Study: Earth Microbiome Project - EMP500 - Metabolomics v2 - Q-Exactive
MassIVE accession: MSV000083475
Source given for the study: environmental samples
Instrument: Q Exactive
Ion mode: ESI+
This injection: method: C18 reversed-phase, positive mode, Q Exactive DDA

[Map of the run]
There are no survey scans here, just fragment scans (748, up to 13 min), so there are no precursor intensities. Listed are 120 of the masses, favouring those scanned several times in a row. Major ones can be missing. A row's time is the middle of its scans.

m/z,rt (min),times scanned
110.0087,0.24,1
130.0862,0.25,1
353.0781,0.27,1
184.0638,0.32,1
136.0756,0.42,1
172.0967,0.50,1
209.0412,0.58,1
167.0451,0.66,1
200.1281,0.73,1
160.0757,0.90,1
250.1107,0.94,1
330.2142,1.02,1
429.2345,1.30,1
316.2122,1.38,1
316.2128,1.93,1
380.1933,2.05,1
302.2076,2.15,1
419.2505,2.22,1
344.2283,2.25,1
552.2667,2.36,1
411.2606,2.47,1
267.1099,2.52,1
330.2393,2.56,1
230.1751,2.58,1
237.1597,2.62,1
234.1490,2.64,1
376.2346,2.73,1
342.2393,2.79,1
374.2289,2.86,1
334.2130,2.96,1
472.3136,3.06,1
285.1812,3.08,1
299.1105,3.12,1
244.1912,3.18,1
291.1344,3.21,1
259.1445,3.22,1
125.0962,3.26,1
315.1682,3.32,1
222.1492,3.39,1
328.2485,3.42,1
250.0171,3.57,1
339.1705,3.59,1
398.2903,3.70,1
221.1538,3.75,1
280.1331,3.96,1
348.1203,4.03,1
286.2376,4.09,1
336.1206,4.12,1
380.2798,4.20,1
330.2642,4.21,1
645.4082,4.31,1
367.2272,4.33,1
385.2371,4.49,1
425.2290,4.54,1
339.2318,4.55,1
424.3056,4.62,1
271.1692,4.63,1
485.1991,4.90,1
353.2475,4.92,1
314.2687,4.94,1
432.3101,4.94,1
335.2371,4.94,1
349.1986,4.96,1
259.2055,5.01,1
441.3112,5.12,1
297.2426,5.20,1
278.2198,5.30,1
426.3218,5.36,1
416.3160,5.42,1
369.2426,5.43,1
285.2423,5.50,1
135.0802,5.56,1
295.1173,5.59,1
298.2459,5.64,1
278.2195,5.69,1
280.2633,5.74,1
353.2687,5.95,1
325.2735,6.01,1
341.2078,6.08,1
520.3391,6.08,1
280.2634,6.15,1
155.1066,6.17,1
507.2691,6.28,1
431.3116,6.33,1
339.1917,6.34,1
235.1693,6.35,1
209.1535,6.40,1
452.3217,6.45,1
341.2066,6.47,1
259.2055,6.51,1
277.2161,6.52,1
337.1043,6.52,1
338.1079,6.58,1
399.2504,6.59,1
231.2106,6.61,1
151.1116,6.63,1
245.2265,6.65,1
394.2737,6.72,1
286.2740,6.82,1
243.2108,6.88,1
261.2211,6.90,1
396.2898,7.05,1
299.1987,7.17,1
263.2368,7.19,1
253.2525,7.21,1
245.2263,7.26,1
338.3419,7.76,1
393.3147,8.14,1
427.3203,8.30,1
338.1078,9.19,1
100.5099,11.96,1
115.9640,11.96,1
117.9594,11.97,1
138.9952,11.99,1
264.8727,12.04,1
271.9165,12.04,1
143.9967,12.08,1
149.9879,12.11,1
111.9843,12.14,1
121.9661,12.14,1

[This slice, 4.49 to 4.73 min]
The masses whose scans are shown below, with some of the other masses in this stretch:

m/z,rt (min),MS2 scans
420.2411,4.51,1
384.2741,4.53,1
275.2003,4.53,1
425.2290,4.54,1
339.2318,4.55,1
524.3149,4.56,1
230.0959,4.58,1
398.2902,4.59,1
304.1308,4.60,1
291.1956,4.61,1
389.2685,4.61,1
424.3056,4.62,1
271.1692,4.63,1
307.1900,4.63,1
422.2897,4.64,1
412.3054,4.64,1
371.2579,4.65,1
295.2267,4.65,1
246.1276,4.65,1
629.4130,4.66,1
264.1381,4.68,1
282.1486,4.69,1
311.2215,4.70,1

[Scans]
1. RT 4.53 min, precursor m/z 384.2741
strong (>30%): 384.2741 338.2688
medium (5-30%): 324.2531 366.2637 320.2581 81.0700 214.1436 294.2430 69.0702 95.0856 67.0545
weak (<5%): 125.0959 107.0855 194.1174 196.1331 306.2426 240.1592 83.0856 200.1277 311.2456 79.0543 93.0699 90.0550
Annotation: The ion is C21H38NO5+.
Peak formulas, by exact mass:
384.2741 = C21H38NO5+ precursor
366.2637 = C21H36NO4+ (loss of H2O)
338.2688 = C20H36NO3+ (loss of CH2O2)
324.2531 = C19H34NO3+ (loss of C2H4O2)
320.2581 = C20H34NO2+ (loss of CH2O2 + H2O)
306.2426 = C19H32NO2+ (loss of C2H6O3)
294.2430 = C18H32NO2+ (loss of C3H6O3)
240.1592 = C13H22NO3+ (loss of C8H16O2)
214.1436 = C11H20NO3+ (loss of C10H18O2)
200.1277 = C10H18NO3+ (loss of C11H20O2)
196.1331 = C11H18NO2+ (loss of C10H20O3)
194.1174 = C11H16NO2+ (loss of C10H22O3)
125.0959 = C8H13O+
107.0855 = C8H11+
95.0856 = C7H11+
93.0699 = C7H9+
90.0550 = C3H8NO2+
83.0856 = C6H11+
81.0700 = C6H9+
79.0543 = C6H7+
69.0702 = C5H9+
67.0545 = C5H7+

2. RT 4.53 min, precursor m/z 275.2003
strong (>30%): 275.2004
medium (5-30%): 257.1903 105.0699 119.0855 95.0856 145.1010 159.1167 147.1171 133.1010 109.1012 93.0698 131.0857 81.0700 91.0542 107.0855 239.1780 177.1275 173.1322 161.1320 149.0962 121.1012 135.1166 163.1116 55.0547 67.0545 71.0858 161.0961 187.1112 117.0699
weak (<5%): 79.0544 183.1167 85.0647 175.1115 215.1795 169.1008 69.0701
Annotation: The ion is C18H27O2+.
Peak formulas, by exact mass:
275.2004 = C18H27O2+ precursor
257.1903 = C18H25O+ (loss of H2O)
215.1795 = C16H23+ (loss of C2H4O2)
187.1112 = C13H15O+ (loss of C5H12O)
177.1275 = C12H17O+ (loss of C6H10O)
175.1115 = C12H15O+ (loss of C6H12O)
173.1322 = C13H17+ (loss of C5H10O2)
163.1116 = C11H15O+ (loss of C7H12O)
161.1320 = C12H17+ (loss of C6H10O2)
161.0961 = C11H13O+ (loss of C7H14O)
159.1167 = C12H15+ (loss of C6H12O2)
149.0962 = C10H13O+ (loss of C8H14O)
147.1171 = C11H15+ (loss of C7H12O2)
145.1010 = C11H13+ (loss of C7H14O2)
135.1166 = C10H15+ (loss of C8H12O2)
133.1010 = C10H13+ (loss of C8H14O2)
131.0857 = C10H11+ (loss of C8H16O2)
121.1012 = C9H13+ (loss of C9H14O2)
119.0855 = C9H11+ (loss of C9H16O2)
117.0699 = C9H9+ (loss of C9H18O2)
109.1012 = C8H13+ (loss of C10H14O2)
107.0855 = C8H11+ (loss of C10H16O2)
105.0699 = C8H9+ (loss of C10H18O2)
95.0856 = C7H11+ (loss of C11H16O2)
93.0698 = C7H9+ (loss of C11H18O2)
91.0542 = C7H7+ (loss of C11H20O2)
85.0647 = C5H9O+ (loss of C13H18O)
81.0700 = C6H9+ (loss of C12H18O2)
79.0544 = C6H7+ (loss of C12H20O2)
71.0858 = C5H11+
69.0701 = C5H9+
67.0545 = C5H7+
55.0547 = C4H7+

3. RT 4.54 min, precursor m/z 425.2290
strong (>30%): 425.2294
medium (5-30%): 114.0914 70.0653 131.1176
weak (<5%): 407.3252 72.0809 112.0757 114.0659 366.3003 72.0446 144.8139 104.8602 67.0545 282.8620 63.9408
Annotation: Low-mass fragments fit 131.1176 C6H15N2O+, 114.0914 C6H12NO+, 114.0659 C4H8N3O+, 112.0757 C6H10NO+, 72.0809 C4H10N+, 72.0446 C3H6NO+, 70.0653 C4H8N+, 67.0545 C5H7+. Often a marker: 70.0653 (proline immonium); isomers are possible.

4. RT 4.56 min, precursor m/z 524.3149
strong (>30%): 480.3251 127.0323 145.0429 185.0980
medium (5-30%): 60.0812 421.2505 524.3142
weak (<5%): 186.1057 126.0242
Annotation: Formula candidates: C27H46N3O5S+, score 0.22. Precursor loses CO2 to 480.3251. Low-mass fragments fit 60.0812 C3H10N+.

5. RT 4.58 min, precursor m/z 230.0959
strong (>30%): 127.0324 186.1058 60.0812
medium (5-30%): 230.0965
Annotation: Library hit: Ergothioneine; C9H15N3O2S; [M+H]+; C[N+](C)(C)C(Cc1c[nH]c(=S)[nH]1)C(=O)[O-]. (Organic acids and derivatives / Carboxylic acids and derivatives).
Peak formulas, by exact mass:
230.0965 = C9H16N3O2S+ precursor
186.1058 = C8H16N3S+ (loss of CO2)
127.0324 = C5H7N2S+ (loss of C4H9NO2)
60.0812 = C3H10N+ protonated trimethylamine

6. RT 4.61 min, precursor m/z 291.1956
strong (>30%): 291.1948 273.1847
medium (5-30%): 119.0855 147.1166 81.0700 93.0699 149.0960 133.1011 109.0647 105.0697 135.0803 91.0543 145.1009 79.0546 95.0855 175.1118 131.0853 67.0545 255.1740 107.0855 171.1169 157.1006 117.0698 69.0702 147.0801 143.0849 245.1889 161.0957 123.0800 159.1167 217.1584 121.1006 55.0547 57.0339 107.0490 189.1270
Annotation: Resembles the [M+H]+ spectrum of 8-[3-oxo-2-[(E)-pent-2-enyl]cyclopenten-1-yl]octanoic acid (CCC=CCC1=C(CCCCCCCC(=O)O)CCC1=O, m/z 293.2111); the precursor differs by -H2. That gives C18H26O3 ([M+H]+). Reads as two fewer hydrogens (one more ring or double bond). The formula is firmer than the structure.
Peak formulas, by exact mass:
291.1948 = C18H27O3+ precursor
273.1847 = C18H25O2+ (loss of H2O)
255.1740 = C18H23O+ (loss of 2 H2O)
189.1270 = C13H17O+ (loss of C5H10O2)
175.1118 = C12H15O+ (loss of C6H12O2)
171.1169 = C13H15+ (loss of C5H12O3)
161.0957 = C11H13O+ (loss of C7H14O2)
159.1167 = C12H15+ (loss of C6H12O3)
157.1006 = C12H13+ (loss of C6H14O3)
149.0960 = C10H13O+ (loss of C8H14O2)
147.1166 = C11H15+ (loss of C7H12O3)
147.0801 = C10H11O+ (loss of C8H16O2)
145.1009 = C11H13+ (loss of C7H14O3)
143.0849 = C11H11+ (loss of C7H16O3)
135.0803 = C9H11O+ (loss of C9H16O2)
133.1011 = C10H13+ (loss of C8H14O3)
131.0853 = C10H11+ (loss of C8H16O3)
123.0800 = C8H11O+ (loss of C10H16O2)
121.1006 = C9H13+ (loss of C9H14O3)
119.0855 = C9H11+ (loss of C9H16O3)
117.0698 = C9H9+ (loss of C9H18O3)
109.0647 = C7H9O+ (loss of C11H18O2)
107.0855 = C8H11+ (loss of C10H16O3)
107.0490 = C7H7O+ (loss of C11H20O2)
105.0697 = C8H9+ (loss of C10H18O3)
95.0855 = C7H11+ (loss of C11H16O3)
93.0699 = C7H9+ (loss of C11H18O3)
91.0543 = C7H7+
81.0700 = C6H9+
79.0546 = C6H7+

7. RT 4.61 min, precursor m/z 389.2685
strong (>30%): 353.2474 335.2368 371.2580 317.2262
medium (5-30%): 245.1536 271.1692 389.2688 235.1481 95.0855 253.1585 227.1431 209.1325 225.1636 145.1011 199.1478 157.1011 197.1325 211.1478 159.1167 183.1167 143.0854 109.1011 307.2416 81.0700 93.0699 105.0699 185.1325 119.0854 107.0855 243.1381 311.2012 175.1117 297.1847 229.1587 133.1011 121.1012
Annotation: The ion is C24H37O4+. Class: Steroids and steroid derivatives.
Peak formulas, by exact mass:
389.2688 = C24H37O4+ precursor
371.2580 = C24H35O3+ (loss of H2O)
353.2474 = C24H33O2+ (loss of 2 H2O)
335.2368 = C24H31O+ (loss of 3 H2O)
317.2262 = C24H29+
311.2012 = C21H27O2+
307.2416 = C23H31+
271.1692 = C18H23O2+ (loss of C6H14O2)
245.1536 = C16H21O2+ (loss of C8H16O2)
243.1381 = C16H19O2+ (loss of C8H18O2)
229.1587 = C16H21O+ (loss of C8H16O3)
227.1431 = C16H19O+ (loss of C8H18O3)
225.1636 = C17H21+ (loss of C7H16O4)
211.1478 = C16H19+ (loss of C8H18O4)
209.1325 = C16H17+
199.1478 = C15H19+ (loss of C9H18O4)
197.1325 = C15H17+ (loss of C9H20O4)
185.1325 = C14H17+
183.1167 = C14H15+
175.1117 = C12H15O+
159.1167 = C12H15+
157.1011 = C12H13+
145.1011 = C11H13+
143.0854 = C11H11+
133.1011 = C10H13+
121.1012 = C9H13+
119.0854 = C9H11+
109.1011 = C8H13+
107.0855 = C8H11+
105.0699 = C8H9+
95.0855 = C7H11+
93.0699 = C7H9+
81.0700 = C6H9+

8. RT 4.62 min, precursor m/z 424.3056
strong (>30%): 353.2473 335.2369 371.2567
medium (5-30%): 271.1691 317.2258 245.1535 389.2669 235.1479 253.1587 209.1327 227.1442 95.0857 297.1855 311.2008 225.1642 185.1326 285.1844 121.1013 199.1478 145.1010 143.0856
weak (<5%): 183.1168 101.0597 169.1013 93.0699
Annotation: Tentatively 7-Ketodeoxycholic acid, CC(CCC(=O)O)C1CCC2C3C(=O)CC4CC(O)CCC4(C)C3CC(O)C12C (C24H38O5, [M+NH4]+).

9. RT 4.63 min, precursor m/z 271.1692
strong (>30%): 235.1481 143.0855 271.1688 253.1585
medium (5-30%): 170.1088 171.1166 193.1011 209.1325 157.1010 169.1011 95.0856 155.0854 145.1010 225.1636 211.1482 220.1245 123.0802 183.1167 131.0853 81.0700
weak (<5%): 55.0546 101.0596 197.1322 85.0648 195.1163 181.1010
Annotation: The ion is C18H23O2+.
Peak formulas, by exact mass:
271.1688 = C18H23O2+ precursor
253.1585 = C18H21O+ (loss of H2O)
235.1481 = C18H19+ (loss of 2 H2O)
225.1636 = C17H21+ (loss of CH2O2)
211.1482 = C16H19+ (loss of C2H4O2)
209.1325 = C16H17+ (loss of C2H6O2)
197.1322 = C15H17+ (loss of C3H6O2)
195.1163 = C15H15+ (loss of C3H8O2)
193.1011 = C15H13+
183.1167 = C14H15+ (loss of C4H8O2)
181.1010 = C14H13+ (loss of C4H10O2)
171.1166 = C13H15+ (loss of C5H8O2)
170.1088 = C13H14+•
169.1011 = C13H13+ (loss of C5H10O2)
157.1010 = C12H13+ (loss of C6H10O2)
155.0854 = C12H11+ (loss of C6H12O2)
145.1010 = C11H13+ (loss of C7H10O2)
143.0855 = C11H11+ (loss of C7H12O2)
131.0853 = C10H11+ (loss of C8H12O2)
123.0802 = C8H11O+ (loss of C10H12O)
101.0596 = C5H9O2+ (loss of C13H14)
95.0856 = C7H11+ (loss of C11H12O2)
85.0648 = C5H9O+ (loss of C13H14O)
81.0700 = C6H9+ (loss of C12H14O2)
55.0546 = C4H7+

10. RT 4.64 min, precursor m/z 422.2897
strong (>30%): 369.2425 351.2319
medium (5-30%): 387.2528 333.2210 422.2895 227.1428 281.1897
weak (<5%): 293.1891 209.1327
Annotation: The ion is C24H40NO5+. Class: Steroids and steroid derivatives.
Peak formulas, by exact mass:
422.2895 = C24H40NO5+ precursor
387.2528 = C24H35O4+ (loss of H2O + NH3)
369.2425 = C24H33O3+ (loss of 2 H2O + NH3)
351.2319 = C24H31O2+
333.2210 = C24H29O+
293.1891 = C21H25O+
227.1428 = C16H19O+
209.1327 = C16H17+

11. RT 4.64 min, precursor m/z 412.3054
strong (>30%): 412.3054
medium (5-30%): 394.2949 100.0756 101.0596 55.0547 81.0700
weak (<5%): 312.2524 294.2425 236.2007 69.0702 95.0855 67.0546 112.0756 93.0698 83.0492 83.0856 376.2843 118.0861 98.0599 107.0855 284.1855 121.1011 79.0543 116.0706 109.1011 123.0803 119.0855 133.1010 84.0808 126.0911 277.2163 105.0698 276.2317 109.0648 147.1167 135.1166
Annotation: Best ion formula, uncertain: C23H42NO5+.
Peak formulas, by exact mass:
412.3054 = C23H42NO5+ precursor
394.2949 = C23H40NO4+ (loss of H2O)
376.2843 = C23H38NO3+ (loss of 2 H2O)
312.2524 = C18H34NO3+ (loss of C5H8O2)
294.2425 = C18H32NO2+ (loss of C5H10O3)
284.1855 = C15H26NO4+ (loss of C8H16O)
277.2163 = C18H29O2+ (loss of C5H13NO3)
276.2317 = C18H30NO+ (loss of C5H12O4)
236.2007 = C15H26NO+ (loss of C8H16O4)
147.1167 = C11H15+
135.1166 = C10H15+
133.1010 = C10H13+
126.0911 = C7H12NO+
123.0803 = C8H11O+
121.1011 = C9H13+
119.0855 = C9H11+
118.0861 = C5H12NO2+
116.0706 = C5H10NO2+
112.0756 = C6H10NO+
109.1011 = C8H13+
109.0648 = C7H9O+
107.0855 = C8H11+
105.0698 = C8H9+
101.0596 = C5H9O2+
100.0756 = C5H10NO+
98.0599 = C5H8NO+
95.0855 = C7H11+
93.0698 = C7H9+
84.0808 = C5H10N+
83.0856 = C6H11+
83.0492 = C5H7O+
81.0700 = C6H9+
79.0543 = C6H7+
69.0702 = C5H9+
67.0546 = C5H7+
55.0547 = C4H7+

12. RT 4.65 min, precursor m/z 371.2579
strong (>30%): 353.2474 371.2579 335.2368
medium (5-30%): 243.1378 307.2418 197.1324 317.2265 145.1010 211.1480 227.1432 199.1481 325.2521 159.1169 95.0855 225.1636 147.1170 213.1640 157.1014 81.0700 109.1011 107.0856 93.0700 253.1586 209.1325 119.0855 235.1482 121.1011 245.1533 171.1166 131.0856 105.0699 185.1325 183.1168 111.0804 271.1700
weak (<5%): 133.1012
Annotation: Elutes with scan 8, and the two masses fit one molecule, C24H38O5, as [M+NH4]+ there and [M+H-2H2O]+ here. The ion is then C24H35O3+.
Peak formulas, by exact mass:
371.2579 = C24H35O3+ precursor
353.2474 = C24H33O2+ (loss of H2O)
335.2368 = C24H31O+ (loss of 2 H2O)
325.2521 = C23H33O+ (loss of CH2O2)
317.2265 = C24H29+ (loss of 3 H2O)
307.2418 = C23H31+ (loss of CH2O2 + H2O)
271.1700 = C18H23O2+ (loss of C6H12O)
253.1586 = C18H21O+ (loss of C6H14O2)
245.1533 = C16H21O2+ (loss of C8H14O)
243.1378 = C16H19O2+ (loss of C8H16O)
227.1432 = C16H19O+ (loss of C8H16O2)
225.1636 = C17H21+ (loss of C7H14O3)
213.1640 = C16H21+ (loss of C8H14O3)
211.1480 = C16H19+ (loss of C8H16O3)
209.1325 = C16H17+ (loss of C8H18O3)
199.1481 = C15H19+ (loss of C9H16O3)
197.1324 = C15H17+ (loss of C9H18O3)
185.1325 = C14H17+ (loss of C10H18O3)
183.1168 = C14H15+ (loss of C10H20O3)
171.1166 = C13H15+
159.1169 = C12H15+
157.1014 = C12H13+
147.1170 = C11H15+
145.1010 = C11H13+
133.1012 = C10H13+
131.0856 = C10H11+
121.1011 = C9H13+
119.0855 = C9H11+
111.0804 = C7H11O+
109.1011 = C8H13+
107.0856 = C8H11+
105.0699 = C8H9+
95.0855 = C7H11+
93.0700 = C7H9+
81.0700 = C6H9+

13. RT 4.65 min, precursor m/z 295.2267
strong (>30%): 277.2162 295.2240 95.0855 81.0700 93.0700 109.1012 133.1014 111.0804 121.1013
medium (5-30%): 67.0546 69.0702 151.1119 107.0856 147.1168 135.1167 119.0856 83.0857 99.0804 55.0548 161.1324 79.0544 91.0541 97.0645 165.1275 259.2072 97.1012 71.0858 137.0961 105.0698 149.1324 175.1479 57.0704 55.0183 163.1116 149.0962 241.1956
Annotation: The ion is C18H31O3+.
Peak formulas, by exact mass:
295.2240 = C18H31O3+ precursor
277.2162 = C18H29O2+ (loss of H2O)
241.1956 = C18H25+ (loss of 3 H2O)
175.1479 = C13H19+ (loss of C5H12O3)
165.1275 = C11H17O+ (loss of C7H14O2)
163.1116 = C11H15O+ (loss of C7H16O2)
161.1324 = C12H17+ (loss of C6H14O3)
151.1119 = C10H15O+ (loss of C8H16O2)
149.1324 = C11H17+ (loss of C7H14O3)
149.0962 = C10H13O+ (loss of C8H18O2)
147.1168 = C11H15+ (loss of C7H16O3)
137.0961 = C9H13O+ (loss of C9H18O2)
135.1167 = C10H15+ (loss of C8H16O3)
133.1014 = C10H13+ (loss of C8H18O3)
121.1013 = C9H13+ (loss of C9H18O3)
119.0856 = C9H11+ (loss of C9H20O3)
111.0804 = C7H11O+ (loss of C11H20O2)
109.1012 = C8H13+ (loss of C10H18O3)
107.0856 = C8H11+ (loss of C10H20O3)
105.0698 = C8H9+ (loss of C10H22O3)
99.0804 = C6H11O+ (loss of C12H20O2)
97.1012 = C7H13+ (loss of C11H18O3)
97.0645 = C6H9O+ (loss of C12H22O2)
95.0855 = C7H11+
93.0700 = C7H9+
91.0541 = C7H7+
83.0857 = C6H11+
81.0700 = C6H9+
79.0544 = C6H7+
71.0858 = C5H11+
69.0702 = C5H9+
67.0546 = C5H7+
57.0704 = C4H9+
55.0548 = C4H7+
55.0183 = C3H3O+

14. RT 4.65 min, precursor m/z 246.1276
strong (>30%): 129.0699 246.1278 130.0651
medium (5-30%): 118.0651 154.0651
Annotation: The ion is C18H16N+.
Peak formulas, by exact mass:
246.1278 = C18H16N+ precursor
154.0651 = C11H8N+ (loss of C7H8)
130.0651 = C9H8N+ (loss of C9H8)
129.0699 = C10H9+ (loss of C8H7N)
118.0651 = C8H8N+ (loss of C10H8)

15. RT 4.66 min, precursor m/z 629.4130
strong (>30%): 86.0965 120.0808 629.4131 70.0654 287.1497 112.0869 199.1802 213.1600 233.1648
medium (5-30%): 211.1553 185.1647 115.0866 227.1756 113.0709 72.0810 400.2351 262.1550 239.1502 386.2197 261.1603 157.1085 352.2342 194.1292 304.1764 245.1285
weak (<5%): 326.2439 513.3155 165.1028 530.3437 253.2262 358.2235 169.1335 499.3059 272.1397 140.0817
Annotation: Tentatively Plactin C, CCC(C)C1NC(=O)C(CC(C)C)NC(=O)C(C(C)C)NC(=O)C(CCCNC(=N)N)NC(=O)C(Cc2ccccc2)NC1=O or a related isomer (C32H52N8O5, [M+H]+). Class: Carboxylic acids and derivatives.
Chance of each structure for C32H52N8O5 [M+H]+:
Plactin C, CCC(C)C1NC(=O)C(CC(C)C)NC(=O)C(C(C)C)NC(=O)C(CCCNC(=N)N)NC(=O)C(Cc2ccccc2)NC1=O: 32%
CC(C)CC1NC(=O)C(Cc2ccccc2)NC(=O)C(CCCNC(=N)N)NC(=O)C(C(C)C)NC(=O)C(CC(C)C)NC1=O (in silico): 4%
not listed: 64%
Peak formulas, by exact mass:
629.4131 = C32H53N8O5+ precursor
530.3437 = C27H44N7O4+ (loss of C5H9NO)
400.2351 = C21H30N5O3+
358.2235 = C19H28N5O2+
352.2342 = C17H30N5O3+
326.2439 = C17H32N3O3+
304.1764 = C15H22N5O2+
287.1497 = C15H19N4O2+
272.1397 = C15H18N3O2+
262.1550 = C14H20N3O2+
261.1603 = C15H21N2O2+
245.1285 = C14H17N2O2+
239.1502 = C11H19N4O2+
233.1648 = C14H21N2O+
227.1756 = C12H23N2O2+
213.1600 = C11H21N2O2+
211.1553 = C10H19N4O+
199.1802 = C11H23N2O+
194.1292 = C10H16N3O+
185.1647 = C10H21N2O+
169.1335 = C9H17N2O+
165.1028 = C9H13N2O+
157.1085 = C6H13N4O+
140.0817 = C6H10N3O+
120.0808 = C8H10N+
115.0866 = C5H11N2O+
113.0709 = C5H9N2O+
112.0869 = C5H10N3+
86.0965 = C5H12N+
72.0810 = C4H10N+
70.0654 = C4H8N+

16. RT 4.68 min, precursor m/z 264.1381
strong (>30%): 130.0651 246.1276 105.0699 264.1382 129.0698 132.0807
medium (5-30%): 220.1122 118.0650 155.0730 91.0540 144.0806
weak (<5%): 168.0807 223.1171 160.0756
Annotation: The ion is C18H18NO+. Class: Indoles and derivatives.
Peak formulas, by exact mass:
264.1382 = C18H18NO+ precursor
246.1276 = C18H16N+ (loss of H2O)
220.1122 = C16H14N+ (loss of C2H4O)
168.0807 = C12H10N+ (loss of C6H8O)
160.0756 = C10H10NO+ (loss of C8H8)
144.0806 = C10H10N+ (loss of C8H8O)
132.0807 = C9H10N+ (loss of C9H8O)
130.0651 = C9H8N+ (loss of C9H10O)
129.0698 = C10H9+ (loss of C8H9NO)
118.0650 = C8H8N+ (loss of C10H10O)
105.0699 = C8H9+ (loss of C10H9NO)
91.0540 = C7H7+ (loss of C11H11NO)

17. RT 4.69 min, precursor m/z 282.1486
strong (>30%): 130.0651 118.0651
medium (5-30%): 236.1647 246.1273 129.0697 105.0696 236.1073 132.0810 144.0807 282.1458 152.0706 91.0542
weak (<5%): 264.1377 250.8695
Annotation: C18H20NO2+; most likely C18H19NO2 as [M+H]+. No structure assigned. Class: Indoles and derivatives.
Chance of each structure for C18H19NO2 [M+H]+:
1-(1H-indol-3-yl)-4-phenylbutane-2,3-diol, OC(Cc1ccccc1)C(O)Cc1c[nH]c2ccccc12 (in silico): 19%
not listed: 81%
Peak formulas, by exact mass:
282.1458 = C18H20NO2+ precursor
264.1377 = C18H18NO+ (loss of H2O)
246.1273 = C18H16N+ (loss of 2 H2O)
236.1073 = C16H14NO+ (loss of C2H6O)
152.0706 = C8H10NO2+ (loss of C10H10)
144.0807 = C10H10N+ (loss of C8H10O2)
132.0810 = C9H10N+ (loss of C9H10O2)
130.0651 = C9H8N+ (loss of C9H12O2)
129.0697 = C10H9+ (loss of C8H11NO2)
118.0651 = C8H8N+ (loss of C10H12O2)
105.0696 = C8H9+ (loss of C10H11NO2)
91.0542 = C7H7+ (loss of C11H13NO2)

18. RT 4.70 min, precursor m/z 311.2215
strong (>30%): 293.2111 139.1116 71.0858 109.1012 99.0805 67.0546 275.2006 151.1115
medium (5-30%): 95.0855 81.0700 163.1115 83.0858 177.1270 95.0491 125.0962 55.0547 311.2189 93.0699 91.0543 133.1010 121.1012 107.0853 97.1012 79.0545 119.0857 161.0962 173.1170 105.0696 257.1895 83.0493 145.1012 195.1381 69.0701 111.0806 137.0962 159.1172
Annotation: The ion is C18H31O4+.
Peak formulas, by exact mass:
311.2189 = C18H31O4+ precursor
293.2111 = C18H29O3+ (loss of H2O)
275.2006 = C18H27O2+ (loss of 2 H2O)
257.1895 = C18H25O+ (loss of 3 H2O)
195.1381 = C12H19O2+ (loss of C6H12O2)
177.1270 = C12H17O+ (loss of C6H14O3)
173.1170 = C9H17O3+ (loss of C9H14O)
163.1115 = C11H15O+ (loss of C7H16O3)
161.0962 = C11H13O+
159.1172 = C12H15+
151.1115 = C10H15O+ (loss of C8H16O3)
145.1012 = C11H13+
139.1116 = C9H15O+ (loss of C9H16O3)
137.0962 = C9H13O+ (loss of C9H18O3)
133.1010 = C10H13+ (loss of C8H18O4)
125.0962 = C8H13O+ (loss of C10H18O3)
121.1012 = C9H13+ (loss of C9H18O4)
119.0857 = C9H11+ (loss of C9H20O4)
111.0806 = C7H11O+
109.1012 = C8H13+
107.0853 = C8H11+
105.0696 = C8H9+
99.0805 = C6H11O+
97.1012 = C7H13+
95.0855 = C7H11+
95.0491 = C6H7O+
93.0699 = C7H9+
91.0543 = C7H7+
83.0858 = C6H11+
83.0493 = C5H7O+
81.0700 = C6H9+
79.0545 = C6H7+
71.0858 = C5H11+
69.0701 = C5H9+
67.0546 = C5H7+
55.0547 = C4H7+

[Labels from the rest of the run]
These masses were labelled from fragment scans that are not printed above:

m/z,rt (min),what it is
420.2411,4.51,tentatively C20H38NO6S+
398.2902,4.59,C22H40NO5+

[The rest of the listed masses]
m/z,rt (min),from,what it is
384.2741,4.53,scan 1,C21H38NO5+
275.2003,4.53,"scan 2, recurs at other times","C18H27O2+ (perhaps background, or a peak's tail)"
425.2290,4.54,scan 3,unknown
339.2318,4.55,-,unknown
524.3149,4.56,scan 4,unknown
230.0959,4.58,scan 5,"putatively Ergothioneine, C9H15N3O2S [M+H]+"
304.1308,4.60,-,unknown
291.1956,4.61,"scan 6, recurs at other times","probably C18H26O3 [M+H]+ (perhaps background, or a peak's tail)"
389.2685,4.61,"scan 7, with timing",probably [M+H-H2O]+ of the molecule that gives 424.3056 (tentatively 7-Ketodeoxycholic acid)
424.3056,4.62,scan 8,"tentatively 7-Ketodeoxycholic acid, C24H38O5 [M+NH4]+"
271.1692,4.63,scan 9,C18H23O2+
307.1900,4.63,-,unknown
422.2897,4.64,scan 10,C24H40NO5+
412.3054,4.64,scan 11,tentatively C23H42NO5+
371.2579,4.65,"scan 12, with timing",probably [M+H-2H2O]+ of the molecule that gives 424.3056 (tentatively 7-Ketodeoxycholic acid)
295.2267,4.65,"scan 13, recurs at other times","C18H31O3+ (perhaps background, or a peak's tail)"
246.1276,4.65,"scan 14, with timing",probably [M+H-2H2O]+ of the molecule that gives 282.1486 (C18H19NO2)
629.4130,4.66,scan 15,"tentatively Plactin C or an isomer, C32H52N8O5 [M+H]+"
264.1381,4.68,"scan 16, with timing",probably [M+H-H2O]+ of the molecule that gives 282.1486 (C18H19NO2)
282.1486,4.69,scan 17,probably C18H19NO2 [M+H]+
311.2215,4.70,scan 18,C18H31O4+

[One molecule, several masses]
- At 4.62 min, 3 masses probably come from one molecule, tentatively 7-Ketodeoxycholic acid (C24H38O5): 424.3056 [M+NH4]+, 389.2685 [M+H-H2O]+ and 371.2579 [M+H-2H2O]+.
- At 4.69 min, 3 masses probably come from one molecule, C18H19NO2: 282.1486 [M+H]+, 264.1381 [M+H-H2O]+ and 246.1276 [M+H-2H2O]+.